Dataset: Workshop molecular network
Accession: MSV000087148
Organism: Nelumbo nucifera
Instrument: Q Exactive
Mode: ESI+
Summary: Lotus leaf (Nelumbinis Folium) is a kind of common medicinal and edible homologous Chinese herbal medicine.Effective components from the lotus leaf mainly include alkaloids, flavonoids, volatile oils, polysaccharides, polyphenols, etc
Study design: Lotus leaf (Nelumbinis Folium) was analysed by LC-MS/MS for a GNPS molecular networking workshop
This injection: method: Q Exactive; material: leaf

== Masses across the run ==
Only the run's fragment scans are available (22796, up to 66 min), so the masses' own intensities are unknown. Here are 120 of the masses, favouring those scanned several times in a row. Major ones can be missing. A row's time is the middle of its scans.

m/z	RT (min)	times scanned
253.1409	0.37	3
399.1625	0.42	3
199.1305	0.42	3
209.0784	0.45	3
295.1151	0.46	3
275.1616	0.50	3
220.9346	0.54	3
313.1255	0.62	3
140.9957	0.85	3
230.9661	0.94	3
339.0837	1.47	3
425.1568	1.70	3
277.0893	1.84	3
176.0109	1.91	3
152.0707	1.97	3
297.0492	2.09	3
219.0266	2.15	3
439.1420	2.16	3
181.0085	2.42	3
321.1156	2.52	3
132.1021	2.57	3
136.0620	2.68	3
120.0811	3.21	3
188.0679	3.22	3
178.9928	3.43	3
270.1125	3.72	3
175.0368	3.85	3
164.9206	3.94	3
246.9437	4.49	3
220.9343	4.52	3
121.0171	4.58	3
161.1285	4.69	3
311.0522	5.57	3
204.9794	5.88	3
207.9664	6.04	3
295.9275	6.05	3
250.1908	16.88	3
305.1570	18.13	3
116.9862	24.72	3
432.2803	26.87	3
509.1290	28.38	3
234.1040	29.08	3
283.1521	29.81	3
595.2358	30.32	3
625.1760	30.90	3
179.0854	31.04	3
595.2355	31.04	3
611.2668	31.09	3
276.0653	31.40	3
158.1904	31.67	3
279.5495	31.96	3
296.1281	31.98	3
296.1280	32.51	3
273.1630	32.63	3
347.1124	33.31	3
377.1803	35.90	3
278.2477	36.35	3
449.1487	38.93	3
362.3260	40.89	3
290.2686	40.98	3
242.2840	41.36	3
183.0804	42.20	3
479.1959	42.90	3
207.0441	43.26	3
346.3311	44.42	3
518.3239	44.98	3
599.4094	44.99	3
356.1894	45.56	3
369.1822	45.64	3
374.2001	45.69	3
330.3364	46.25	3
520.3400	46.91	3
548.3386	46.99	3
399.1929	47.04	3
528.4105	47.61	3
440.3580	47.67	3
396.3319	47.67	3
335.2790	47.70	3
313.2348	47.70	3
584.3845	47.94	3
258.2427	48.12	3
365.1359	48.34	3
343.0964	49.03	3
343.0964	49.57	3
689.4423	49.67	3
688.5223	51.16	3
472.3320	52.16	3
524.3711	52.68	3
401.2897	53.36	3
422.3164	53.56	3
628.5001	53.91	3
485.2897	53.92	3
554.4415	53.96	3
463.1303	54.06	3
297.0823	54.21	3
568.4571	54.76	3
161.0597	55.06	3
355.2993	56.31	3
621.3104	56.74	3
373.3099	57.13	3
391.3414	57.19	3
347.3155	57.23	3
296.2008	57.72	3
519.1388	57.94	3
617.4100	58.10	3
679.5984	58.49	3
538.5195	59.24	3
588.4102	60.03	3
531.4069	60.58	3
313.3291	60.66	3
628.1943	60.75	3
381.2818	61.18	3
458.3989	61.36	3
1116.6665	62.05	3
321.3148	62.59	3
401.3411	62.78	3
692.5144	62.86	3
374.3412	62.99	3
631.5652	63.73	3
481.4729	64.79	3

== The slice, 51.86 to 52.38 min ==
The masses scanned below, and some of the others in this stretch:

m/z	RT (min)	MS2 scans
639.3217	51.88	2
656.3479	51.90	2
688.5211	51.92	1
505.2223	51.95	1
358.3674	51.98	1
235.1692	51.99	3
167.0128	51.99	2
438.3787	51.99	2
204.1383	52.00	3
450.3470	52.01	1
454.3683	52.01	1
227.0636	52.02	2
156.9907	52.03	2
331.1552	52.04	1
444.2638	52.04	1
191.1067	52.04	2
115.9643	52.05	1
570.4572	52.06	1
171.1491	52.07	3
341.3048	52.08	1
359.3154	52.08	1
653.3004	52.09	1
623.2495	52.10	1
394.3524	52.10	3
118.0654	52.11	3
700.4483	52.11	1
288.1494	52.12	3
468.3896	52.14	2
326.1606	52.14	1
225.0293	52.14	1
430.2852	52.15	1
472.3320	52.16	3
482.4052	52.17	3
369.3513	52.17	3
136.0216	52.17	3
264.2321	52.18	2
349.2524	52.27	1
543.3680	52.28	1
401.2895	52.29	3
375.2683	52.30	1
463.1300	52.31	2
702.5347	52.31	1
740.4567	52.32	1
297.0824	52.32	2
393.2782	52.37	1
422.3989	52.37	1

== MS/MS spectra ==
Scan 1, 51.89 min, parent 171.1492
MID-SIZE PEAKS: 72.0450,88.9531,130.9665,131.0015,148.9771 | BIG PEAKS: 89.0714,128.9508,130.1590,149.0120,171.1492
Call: C9H19N2O+; most likely C9H18N2O as [M+H]+. No structure assigned. Much of the strong signal is not assigned to this ion.

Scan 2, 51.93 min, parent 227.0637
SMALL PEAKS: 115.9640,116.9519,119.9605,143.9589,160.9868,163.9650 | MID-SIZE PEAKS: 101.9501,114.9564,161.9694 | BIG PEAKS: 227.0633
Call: No annotation.

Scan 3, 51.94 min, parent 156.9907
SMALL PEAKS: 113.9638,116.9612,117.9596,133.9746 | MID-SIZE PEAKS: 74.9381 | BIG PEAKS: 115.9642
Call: Likely inorganic or metal-containing ion. Confidence 0.80.

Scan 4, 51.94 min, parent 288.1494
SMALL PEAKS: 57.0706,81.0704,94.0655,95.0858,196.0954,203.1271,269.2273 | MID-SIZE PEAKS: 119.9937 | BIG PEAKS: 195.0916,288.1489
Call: [M+H]+ of C19H17N3; a weak lead is Triphenylguanidine, c1ccc(N=C(Nc2ccccc2)Nc2ccccc2)cc1 or something close to it. Confidence 0.51.
Annotated peaks:
288.1489: C19H18N3+ precursor
195.0916: C13H11N2+ (C6H7N lost)
95.0858: C7H11+
94.0655: C6H8N+
81.0704: C6H9+
57.0706: C4H9+
Structure candidates for C19H17N3 [M+H]+, most likely first:
0.12 Triphenylguanidine, c1ccc(N=C(Nc2ccccc2)Nc2ccccc2)cc1
0.06 C.I. Basic Red 9, N=C1C=CC(=C(c2ccc(N)cc2)c2ccc(N)cc2)C=C1
0.82 none of these

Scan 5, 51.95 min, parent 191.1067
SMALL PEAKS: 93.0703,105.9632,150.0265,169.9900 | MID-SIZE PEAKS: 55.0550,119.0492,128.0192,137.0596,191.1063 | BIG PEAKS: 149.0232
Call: Best ion formula, uncertain: C12H15O2+. Much of the strong signal is not assigned to this ion.

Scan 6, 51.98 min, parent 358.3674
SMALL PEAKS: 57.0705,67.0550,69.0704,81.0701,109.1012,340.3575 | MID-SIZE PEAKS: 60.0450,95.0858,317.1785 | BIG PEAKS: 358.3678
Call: Best ion formula, uncertain: C22H48NO2+. The call may need more than this one scan. Confidence 0.56.
Annotated peaks:
358.3678: C22H48NO2+ precursor
340.3575: C22H46NO+ (H2O lost)
109.1012: C8H13+
95.0858: C7H11+
81.0701: C6H9+
69.0704: C5H9+
67.0550: C5H7+
57.0705: C4H9+

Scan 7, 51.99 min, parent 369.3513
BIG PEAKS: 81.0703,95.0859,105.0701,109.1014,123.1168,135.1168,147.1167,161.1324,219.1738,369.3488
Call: Small ions: 161.1324 C12H17+, 147.1167 C11H15+, 135.1168 C10H15+, 123.1168 C9H15+, 109.1014 C8H13+, 105.0701 C8H9+, 95.0859 C7H11+, 81.0703 C6H9+.

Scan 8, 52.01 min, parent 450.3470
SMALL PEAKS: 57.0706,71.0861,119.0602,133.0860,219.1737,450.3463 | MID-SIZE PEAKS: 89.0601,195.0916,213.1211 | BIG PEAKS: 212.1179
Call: C29H44N3O+; most likely C29H43N3O as [M+H]+. No structure assigned. Confidence 0.90.
Annotated peaks:
450.3463: C29H44N3O+ precursor
219.1737: C15H23O+
212.1179: C13H14N3+
195.0916: C13H11N2+
119.0602: C7H7N2+
71.0861: C5H11+
57.0706: C4H9+
Structure candidates for C29H43N3O [M+H]+, most likely first:
0.22 CCCCCCCCCCCCCCCC(=O)NC(=Nc1ccccc1)Nc1ccccc1 (in silico)
0.78 none of these

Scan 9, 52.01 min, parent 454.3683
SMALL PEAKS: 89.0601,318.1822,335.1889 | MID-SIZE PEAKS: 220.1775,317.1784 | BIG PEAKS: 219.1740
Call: Candidate ion formulas, none certain: C30H48NO2+ 0.67. Small ions: 89.0601 C4H9O2+.

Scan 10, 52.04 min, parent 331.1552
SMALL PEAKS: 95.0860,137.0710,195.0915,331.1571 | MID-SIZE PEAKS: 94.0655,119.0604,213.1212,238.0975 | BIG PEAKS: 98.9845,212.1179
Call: Best ion formula, uncertain: C19H23O5+. May be an in-source fragment. Much of the strong signal is not assigned to this ion.

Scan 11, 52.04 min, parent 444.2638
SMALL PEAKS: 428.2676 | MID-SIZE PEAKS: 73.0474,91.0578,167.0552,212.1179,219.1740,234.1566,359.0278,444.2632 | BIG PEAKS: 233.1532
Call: No confident match or formula.

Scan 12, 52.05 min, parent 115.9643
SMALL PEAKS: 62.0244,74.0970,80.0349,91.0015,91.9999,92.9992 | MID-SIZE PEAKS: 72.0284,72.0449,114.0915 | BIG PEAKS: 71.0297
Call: Not annotated.

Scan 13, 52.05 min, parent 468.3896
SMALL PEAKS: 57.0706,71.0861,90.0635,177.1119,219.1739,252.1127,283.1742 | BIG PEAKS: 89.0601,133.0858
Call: C24H54NO7+; most likely C24H50O7 as [M+NH4]+. No structure assigned. Confidence 0.77.
Annotated peaks:
219.1739: C15H23O+
71.0861: C5H11+
57.0706: C4H9+
Structure candidates for C24H50O7 [M+NH4]+, most likely first:
0.32 Hexaethylene glycol monododecyl ether, CCCCCCCCCCCCOCCOCCOCCOCCOCCOCCO
0.68 none of these

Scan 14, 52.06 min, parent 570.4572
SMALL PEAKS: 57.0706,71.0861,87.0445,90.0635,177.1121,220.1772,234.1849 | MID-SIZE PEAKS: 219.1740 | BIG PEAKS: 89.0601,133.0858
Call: Best ion formula, uncertain: C29H64NO9+. The call may need more than this one scan. Confidence 0.82.
Annotated peaks:
234.1849: C15H24NO+
219.1740: C15H23O+
177.1121: C8H17O4+
133.0858: C6H13O3+
89.0601: C4H9O2+
87.0445: C4H7O2+
71.0861: C5H11+
57.0706: C4H9+
Structure candidates for C29H60O9 [M+NH4]+, most likely first:
0.15 CCCCCCCCCCCCCOCCOCCOCCOCCOCCOCCOCCOCCO
0.85 none of these

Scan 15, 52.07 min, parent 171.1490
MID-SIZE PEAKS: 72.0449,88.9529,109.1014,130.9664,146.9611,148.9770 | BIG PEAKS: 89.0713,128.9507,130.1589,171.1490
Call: C9H19N2O+; most likely C9H18N2O as [M+H]+. No structure assigned.

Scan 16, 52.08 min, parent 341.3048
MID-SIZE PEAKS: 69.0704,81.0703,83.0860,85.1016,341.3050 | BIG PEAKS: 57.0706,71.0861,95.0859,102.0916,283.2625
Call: Small ions: 102.0916 C5H12NO+, 95.0859 C7H11+, 85.1016 C6H13+, 83.0860 C6H11+, 81.0703 C6H9+, 71.0861 C5H11+, 69.0704 C5H9+.

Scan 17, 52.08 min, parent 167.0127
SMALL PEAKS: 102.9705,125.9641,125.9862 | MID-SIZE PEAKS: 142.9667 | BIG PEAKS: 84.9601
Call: Likely inorganic or metal-containing ion. Confidence 0.80.

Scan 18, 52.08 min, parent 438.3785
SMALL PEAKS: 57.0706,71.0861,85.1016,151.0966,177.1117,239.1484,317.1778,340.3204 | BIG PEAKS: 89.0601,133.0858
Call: C23H52NO6+; most likely C23H48O6 as [M+NH4]+. No structure assigned. Confidence 0.85.
Annotated peaks:
340.3204: C21H42NO2+
239.1484: C10H23O6+
151.0966: C6H15O4+
85.1016: C6H13+
71.0861: C5H11+
57.0706: C4H9+
Structure candidates for C23H48O6 [M+NH4]+, most likely first:
0.10 2-[2-[2-[2-(2-tridecoxyethoxy)ethoxy]ethoxy]ethoxy]ethanol, CCCCCCCCCCCCCOCCOCCOCCOCCOCCO
0.07 CCCCCCCCCCCC(C)OCCOCCOCCOCCOCCO (in silico)
0.83 none of these

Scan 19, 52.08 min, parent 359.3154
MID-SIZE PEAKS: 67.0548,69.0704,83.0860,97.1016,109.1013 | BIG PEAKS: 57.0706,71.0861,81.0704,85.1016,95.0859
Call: Lipid MG 18:0 (C21H42O4, [M+H]+); chains and positions are not fixed. Confidence 0.93.
Annotated peaks:
109.1013: C8H13+
97.1016: C7H13+
95.0859: C7H11+
85.1016: C6H13+
83.0860: C6H11+
81.0704: C6H9+
71.0861: C5H11+
69.0704: C5H9+
67.0548: C5H7+
57.0706: C4H9+

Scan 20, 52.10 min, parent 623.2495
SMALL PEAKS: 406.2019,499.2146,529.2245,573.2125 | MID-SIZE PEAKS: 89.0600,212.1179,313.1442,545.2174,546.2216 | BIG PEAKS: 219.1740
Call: Best ion formula, uncertain: C35H35N4O7+. Confidence 0.51.
Annotated peaks:
573.2125: C34H29N4O5+
545.2174: C33H29N4O4+ (C2H6O3 lost)
529.2245: C33H29N4O3+ (C2H6O4 lost)
406.2019: C25H28NO4+
219.1740: C15H23O+
212.1179: C13H14N3+

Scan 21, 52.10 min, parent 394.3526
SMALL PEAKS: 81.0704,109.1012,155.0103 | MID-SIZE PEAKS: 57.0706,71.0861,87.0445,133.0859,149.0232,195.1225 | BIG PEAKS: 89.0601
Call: Best ion formula, uncertain: C21H48NO5+. Another ion of the same compound would help confirm this. Confidence 0.86.
Annotated peaks:
195.1225: C8H19O5+
109.1012: C8H13+
87.0445: C4H7O2+
81.0704: C6H9+
71.0861: C5H11+
57.0706: C4H9+

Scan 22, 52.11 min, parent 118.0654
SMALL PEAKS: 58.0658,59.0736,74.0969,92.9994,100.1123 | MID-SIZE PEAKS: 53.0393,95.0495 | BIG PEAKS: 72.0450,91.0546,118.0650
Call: The ion is C8H8N+.

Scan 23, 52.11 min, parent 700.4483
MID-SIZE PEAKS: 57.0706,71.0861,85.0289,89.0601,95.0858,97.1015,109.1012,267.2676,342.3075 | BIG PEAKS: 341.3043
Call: Small ions: 109.1012 C8H13+, 97.1015 C7H13+, 95.0858 C7H11+, 89.0601 C4H9O2+, 85.0289 C4H5O2+, 71.0861 C5H11+. Often a marker: 89.0601 (polyethylene glycol unit); isomers are possible.

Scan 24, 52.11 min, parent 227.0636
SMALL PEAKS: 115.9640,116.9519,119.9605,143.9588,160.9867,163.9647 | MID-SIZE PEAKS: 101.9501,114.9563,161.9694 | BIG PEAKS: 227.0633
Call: No annotation.

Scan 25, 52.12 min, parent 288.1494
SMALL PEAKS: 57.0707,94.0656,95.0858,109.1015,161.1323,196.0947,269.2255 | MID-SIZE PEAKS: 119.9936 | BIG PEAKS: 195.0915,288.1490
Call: [M+H]+ of C19H17N3; a weak lead is Triphenylguanidine, c1ccc(N=C(Nc2ccccc2)Nc2ccccc2)cc1 or something close to it. Confidence 0.52.
Annotated peaks:
288.1490: C19H18N3+ precursor
195.0915: C13H11N2+ (C6H7N lost)
95.0858: C7H11+
94.0656: C6H8N+
57.0707: C4H9+
Structure candidates for C19H17N3 [M+H]+, most likely first:
0.12 Triphenylguanidine, c1ccc(N=C(Nc2ccccc2)Nc2ccccc2)cc1
0.06 C.I. Basic Red 9, N=C1C=CC(=C(c2ccc(N)cc2)c2ccc(N)cc2)C=C1
0.82 none of these

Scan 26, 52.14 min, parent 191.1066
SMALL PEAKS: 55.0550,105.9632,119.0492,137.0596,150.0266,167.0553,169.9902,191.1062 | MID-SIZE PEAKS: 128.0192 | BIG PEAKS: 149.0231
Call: Best ion formula, uncertain: C12H15O2+. This scan alone may not settle the call. Much of the strong signal is not assigned to this ion.

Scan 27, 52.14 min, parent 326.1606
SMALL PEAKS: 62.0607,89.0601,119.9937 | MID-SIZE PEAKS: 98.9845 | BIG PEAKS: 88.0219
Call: [M+H]+ of C17H27NOS2; a weak lead is CN(C)C(=S)Sc1cc(C(C)(C)C)c(O)c(C(C)(C)C)c1 or something close to it. Confidence 0.51.
Annotated peaks:
119.9937: C3H6NS2+
88.0219: C3H6NS+
62.0607: C2H8NO+
Structure candidates for C17H27NOS2 [M+H]+, most likely first:
0.28 CN(C)C(=S)Sc1cc(C(C)(C)C)c(O)c(C(C)(C)C)c1
0.72 none of these

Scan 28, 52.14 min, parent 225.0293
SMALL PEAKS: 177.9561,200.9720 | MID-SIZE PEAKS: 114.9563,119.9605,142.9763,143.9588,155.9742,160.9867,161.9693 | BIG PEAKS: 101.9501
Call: Likely inorganic or metal-containing ion. Confidence 0.80.

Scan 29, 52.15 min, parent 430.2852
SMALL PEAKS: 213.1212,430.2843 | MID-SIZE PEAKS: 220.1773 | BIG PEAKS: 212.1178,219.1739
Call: Best ion formula, uncertain: C28H36N3O+. Confidence 0.63.
Annotated peaks:
430.2843: C28H36N3O+ precursor
219.1739: C15H23O+
212.1178: C13H14N3+
Structure candidates for C28H35N3O [M+H]+, most likely first:
0.13 CC(C)(C)c1cc(CNC(=Nc2ccccc2)Nc2ccccc2)cc(C(C)(C)C)c1O (in silico)
0.87 none of these

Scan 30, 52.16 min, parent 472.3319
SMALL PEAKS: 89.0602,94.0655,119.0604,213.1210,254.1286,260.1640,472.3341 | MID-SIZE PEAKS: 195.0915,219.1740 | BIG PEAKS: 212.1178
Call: Best ion formula, uncertain: C31H42N3O+. Confidence 0.65.
Annotated peaks:
472.3341: C31H42N3O+ precursor
254.1286: C15H16N3O+
219.1740: C15H23O+
212.1178: C13H14N3+
195.0915: C13H11N2+
119.0604: C7H7N2+
94.0655: C6H8N+

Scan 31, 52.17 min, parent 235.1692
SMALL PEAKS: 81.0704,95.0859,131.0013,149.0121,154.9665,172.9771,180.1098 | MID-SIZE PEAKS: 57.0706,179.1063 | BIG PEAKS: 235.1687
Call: [M+H]+ of C15H22O2; a weak lead is 3,5-Ditert-butyl-4-hydroxybenzaldehyde, CC(C)(C)c1cc(C=O)cc(C(C)(C)C)c1O or something close to it. Confidence 0.53.
Annotated peaks:
235.1687: C15H23O2+ precursor
179.1063: C11H15O2+ (C4H8 lost)
95.0859: C7H11+
81.0704: C6H9+
57.0706: C4H9+
Structure candidates for C15H22O2 [M+H]+, most likely first:
0.40 3,5-Ditert-butyl-4-hydroxybenzaldehyde, CC(C)(C)c1cc(C=O)cc(C(C)(C)C)c1O
0.06 3,5-Di-tert-butylsalicylaldehyde, CC(C)(C)c1cc(C=O)c(O)c(C(C)(C)C)c1
0.54 none of these

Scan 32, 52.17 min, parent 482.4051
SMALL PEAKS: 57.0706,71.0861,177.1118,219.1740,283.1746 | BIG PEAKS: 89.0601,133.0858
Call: C25H56NO7+; most likely C25H52O7 as [M+NH4]+. No structure assigned. Confidence 0.85. Class: Organooxygen compounds.
Annotated peaks:
283.1746: C12H27O7+
219.1740: C15H23O+
71.0861: C5H11+
57.0706: C4H9+
Structure candidates for C25H52O7 [M+NH4]+, most likely first:
0.14 CCCCCCCCCCCCCOCCOCCOCCOCCOCCOCCO
0.08 CCCCCCCCCCCC(C)OCCOCCOCCOCCOCCOCCO (in silico)
0.78 none of these

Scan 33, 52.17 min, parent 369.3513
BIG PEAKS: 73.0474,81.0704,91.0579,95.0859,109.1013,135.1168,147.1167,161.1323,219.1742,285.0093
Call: The ion is C27H45+. Confidence 0.91.
Annotated peaks:
161.1323: C12H17+
147.1167: C11H15+
135.1168: C10H15+
109.1013: C8H13+
95.0859: C7H11+
81.0704: C6H9+

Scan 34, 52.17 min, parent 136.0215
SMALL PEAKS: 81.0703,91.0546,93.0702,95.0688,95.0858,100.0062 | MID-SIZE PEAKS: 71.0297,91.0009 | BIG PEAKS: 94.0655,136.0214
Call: Best ion formula, uncertain: C7H6NS+. The call may need more than this one scan. Much of the strong signal is not assigned to this ion.

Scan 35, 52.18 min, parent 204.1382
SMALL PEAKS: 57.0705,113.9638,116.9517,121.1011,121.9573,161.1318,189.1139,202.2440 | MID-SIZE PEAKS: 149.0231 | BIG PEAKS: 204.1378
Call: Best ion formula, uncertain: C13H18NO+.

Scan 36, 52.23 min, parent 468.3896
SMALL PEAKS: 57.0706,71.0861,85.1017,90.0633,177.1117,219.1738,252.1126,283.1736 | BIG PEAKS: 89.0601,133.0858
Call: C24H54NO7+; most likely C24H50O7 as [M+NH4]+. No structure assigned. Confidence 0.76.
Annotated peaks:
219.1738: C15H23O+
85.1017: C6H13+
71.0861: C5H11+
57.0706: C4H9+
Structure candidates for C24H50O7 [M+NH4]+, most likely first:
0.32 Hexaethylene glycol monododecyl ether, CCCCCCCCCCCCOCCOCCOCCOCCOCCOCCO
0.68 none of these

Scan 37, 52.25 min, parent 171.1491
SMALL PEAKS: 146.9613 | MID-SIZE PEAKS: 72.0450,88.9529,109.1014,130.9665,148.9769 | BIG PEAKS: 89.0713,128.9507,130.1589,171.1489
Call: C9H19N2O+; most likely C9H18N2O as [M+H]+. No structure assigned.

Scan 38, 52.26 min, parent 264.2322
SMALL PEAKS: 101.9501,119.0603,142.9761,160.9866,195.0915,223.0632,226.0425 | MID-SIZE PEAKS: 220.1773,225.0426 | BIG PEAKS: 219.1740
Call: Best ion formula, uncertain: C17H30NO+. Much of the strong signal is not assigned to this ion.

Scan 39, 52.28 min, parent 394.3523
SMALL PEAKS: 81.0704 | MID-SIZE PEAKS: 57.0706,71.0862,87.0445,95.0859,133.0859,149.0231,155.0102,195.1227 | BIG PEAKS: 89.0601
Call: Best ion formula, uncertain: C21H48NO5+. Confidence 0.58.
Annotated peaks:
195.1227: C8H19O5+
95.0859: C7H11+
87.0445: C4H7O2+
81.0704: C6H9+
71.0862: C5H11+
57.0706: C4H9+
Structure candidates for C21H44O5 [M+NH4]+, most likely first:
0.30 2-[2-[2-(2-tridecoxyethoxy)ethoxy]ethoxy]ethanol, CCCCCCCCCCCCCOCCOCCOCCOCCO
0.03 2-[2-[2-(2-tridecan-6-yloxyethoxy)ethoxy]ethoxy]ethanol, CCCCCCCC(CCCCC)OCCOCCOCCOCCO
0.67 none of these

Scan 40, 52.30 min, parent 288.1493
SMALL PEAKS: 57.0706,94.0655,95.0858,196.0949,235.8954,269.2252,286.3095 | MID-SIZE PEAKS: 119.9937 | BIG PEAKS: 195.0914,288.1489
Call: [M+H]+ of C19H17N3; a weak lead is Triphenylguanidine, c1ccc(N=C(Nc2ccccc2)Nc2ccccc2)cc1 or something close to it. Confidence 0.52.
Annotated peaks:
288.1489: C19H18N3+ precursor
195.0914: C13H11N2+ (C6H7N lost)
95.0858: C7H11+
94.0655: C6H8N+
57.0706: C4H9+
Structure candidates for C19H17N3 [M+H]+, most likely first:
0.12 Triphenylguanidine, c1ccc(N=C(Nc2ccccc2)Nc2ccccc2)cc1
0.06 C.I. Basic Red 9, N=C1C=CC(=C(c2ccc(N)cc2)c2ccc(N)cc2)C=C1
0.82 none of these

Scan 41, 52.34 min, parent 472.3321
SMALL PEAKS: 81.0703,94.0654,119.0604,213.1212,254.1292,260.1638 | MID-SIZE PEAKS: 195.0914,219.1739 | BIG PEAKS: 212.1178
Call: Best ion formula, uncertain: C31H42N3O+. Confidence 0.65.
Annotated peaks:
254.1292: C15H16N3O+
219.1739: C15H23O+
212.1178: C13H14N3+
195.0914: C13H11N2+
119.0604: C7H7N2+
94.0654: C6H8N+
81.0703: C6H9+

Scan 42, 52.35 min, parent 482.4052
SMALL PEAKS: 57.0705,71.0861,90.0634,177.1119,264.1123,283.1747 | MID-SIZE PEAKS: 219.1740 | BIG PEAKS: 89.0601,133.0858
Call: C25H56NO7+; most likely C25H52O7 as [M+NH4]+. No structure assigned. Confidence 0.85.
Annotated peaks:
283.1747: C12H27O7+
219.1740: C15H23O+
71.0861: C5H11+
57.0705: C4H9+
Structure candidates for C25H52O7 [M+NH4]+, most likely first:
0.14 CCCCCCCCCCCCCOCCOCCOCCOCCOCCOCCO
0.08 CCCCCCCCCCCC(C)OCCOCCOCCOCCOCCOCCO (in silico)
0.78 none of these

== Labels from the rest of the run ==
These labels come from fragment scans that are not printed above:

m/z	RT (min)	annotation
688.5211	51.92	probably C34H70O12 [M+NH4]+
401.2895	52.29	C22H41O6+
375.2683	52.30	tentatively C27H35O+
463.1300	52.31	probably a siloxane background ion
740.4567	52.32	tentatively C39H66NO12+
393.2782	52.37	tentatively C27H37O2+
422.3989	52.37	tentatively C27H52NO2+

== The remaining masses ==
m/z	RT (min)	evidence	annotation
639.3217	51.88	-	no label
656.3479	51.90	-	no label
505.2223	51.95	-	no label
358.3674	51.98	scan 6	tentatively C22H48NO2+
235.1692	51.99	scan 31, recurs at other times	tentatively 3,5-Ditert-butyl-4-hydroxybenzaldehyde or an isomer, C15H22O2 [M+H]+, usually a lab contaminant (perhaps background, or a peak's tail)
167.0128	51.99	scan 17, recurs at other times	probably an inorganic or metal-containing ion (perhaps background, or a peak's tail)
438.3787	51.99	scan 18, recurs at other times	probably C23H48O6 [M+NH4]+ (perhaps background, or a peak's tail)
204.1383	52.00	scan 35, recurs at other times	tentatively C13H18NO+ (perhaps background, or a peak's tail)
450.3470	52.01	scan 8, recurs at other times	probably C29H43N3O [M+H]+ (perhaps background, or a peak's tail)
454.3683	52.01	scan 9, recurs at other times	no label (perhaps background, or a peak's tail)
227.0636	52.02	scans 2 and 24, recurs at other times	no label (perhaps background, or a peak's tail)
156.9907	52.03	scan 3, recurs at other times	probably an inorganic or metal-containing ion (perhaps background, or a peak's tail)
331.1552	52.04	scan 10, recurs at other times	tentatively C19H23O5+ (the spectrum may be mixed) (perhaps background, or a peak's tail)
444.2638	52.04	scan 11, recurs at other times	no label (perhaps background, or a peak's tail)
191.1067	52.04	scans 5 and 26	tentatively C12H15O2+ (the spectrum may be mixed)
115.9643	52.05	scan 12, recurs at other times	no label (perhaps background, or a peak's tail)
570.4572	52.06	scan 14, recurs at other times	tentatively C29H64NO9+ (perhaps background, or a peak's tail)
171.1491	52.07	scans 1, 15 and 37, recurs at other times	probably C9H18N2O [M+H]+ (the spectrum may be mixed) (perhaps background, or a peak's tail)
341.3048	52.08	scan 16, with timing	probably [M+H-H2O]+ of the molecule that gives 359.3154 (MG 18:0)
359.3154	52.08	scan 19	MG 18:0, C21H42O4 [M+H]+
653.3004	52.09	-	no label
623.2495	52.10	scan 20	tentatively C35H35N4O7+
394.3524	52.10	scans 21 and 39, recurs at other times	tentatively C21H48NO5+ (perhaps background, or a peak's tail)
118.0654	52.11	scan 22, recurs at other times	probably C8H8N+ (perhaps background, or a peak's tail)
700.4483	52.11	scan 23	no label
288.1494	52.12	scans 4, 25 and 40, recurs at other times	tentatively Triphenylguanidine or an isomer, C19H17N3 [M+H]+, usually a lab contaminant (perhaps background, or a peak's tail)
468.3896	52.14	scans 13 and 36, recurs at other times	probably C24H50O7 [M+NH4]+ (perhaps background, or a peak's tail)
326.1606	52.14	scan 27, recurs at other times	tentatively CN(C)C(=S)Sc1cc(C(C)(C)C)c(O)c(C(C)(C)C)c1 or an isomer, C17H27NOS2 [M+H]+ (perhaps background, or a peak's tail)
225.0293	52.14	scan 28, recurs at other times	probably an inorganic or metal-containing ion (perhaps background, or a peak's tail)
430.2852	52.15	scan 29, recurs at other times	tentatively C28H36N3O+ (perhaps background, or a peak's tail)
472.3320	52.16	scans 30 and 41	tentatively C31H42N3O+
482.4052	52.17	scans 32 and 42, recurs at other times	probably C25H52O7 [M+NH4]+ (perhaps background, or a peak's tail)
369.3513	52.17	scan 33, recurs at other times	C27H45+ (perhaps background, or a peak's tail)
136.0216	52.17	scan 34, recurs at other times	tentatively C7H6NS+ (the spectrum may be mixed) (perhaps background, or a peak's tail)
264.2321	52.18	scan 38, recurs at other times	tentatively C17H30NO+ (the spectrum may be mixed) (perhaps background, or a peak's tail)
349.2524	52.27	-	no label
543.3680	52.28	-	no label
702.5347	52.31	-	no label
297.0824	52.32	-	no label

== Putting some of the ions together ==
- At 52.08 min, 2 masses probably come from one molecule, MG 18:0 (C21H42O4): 359.3154 [M+H]+ and 341.3048 [M+H-H2O]+.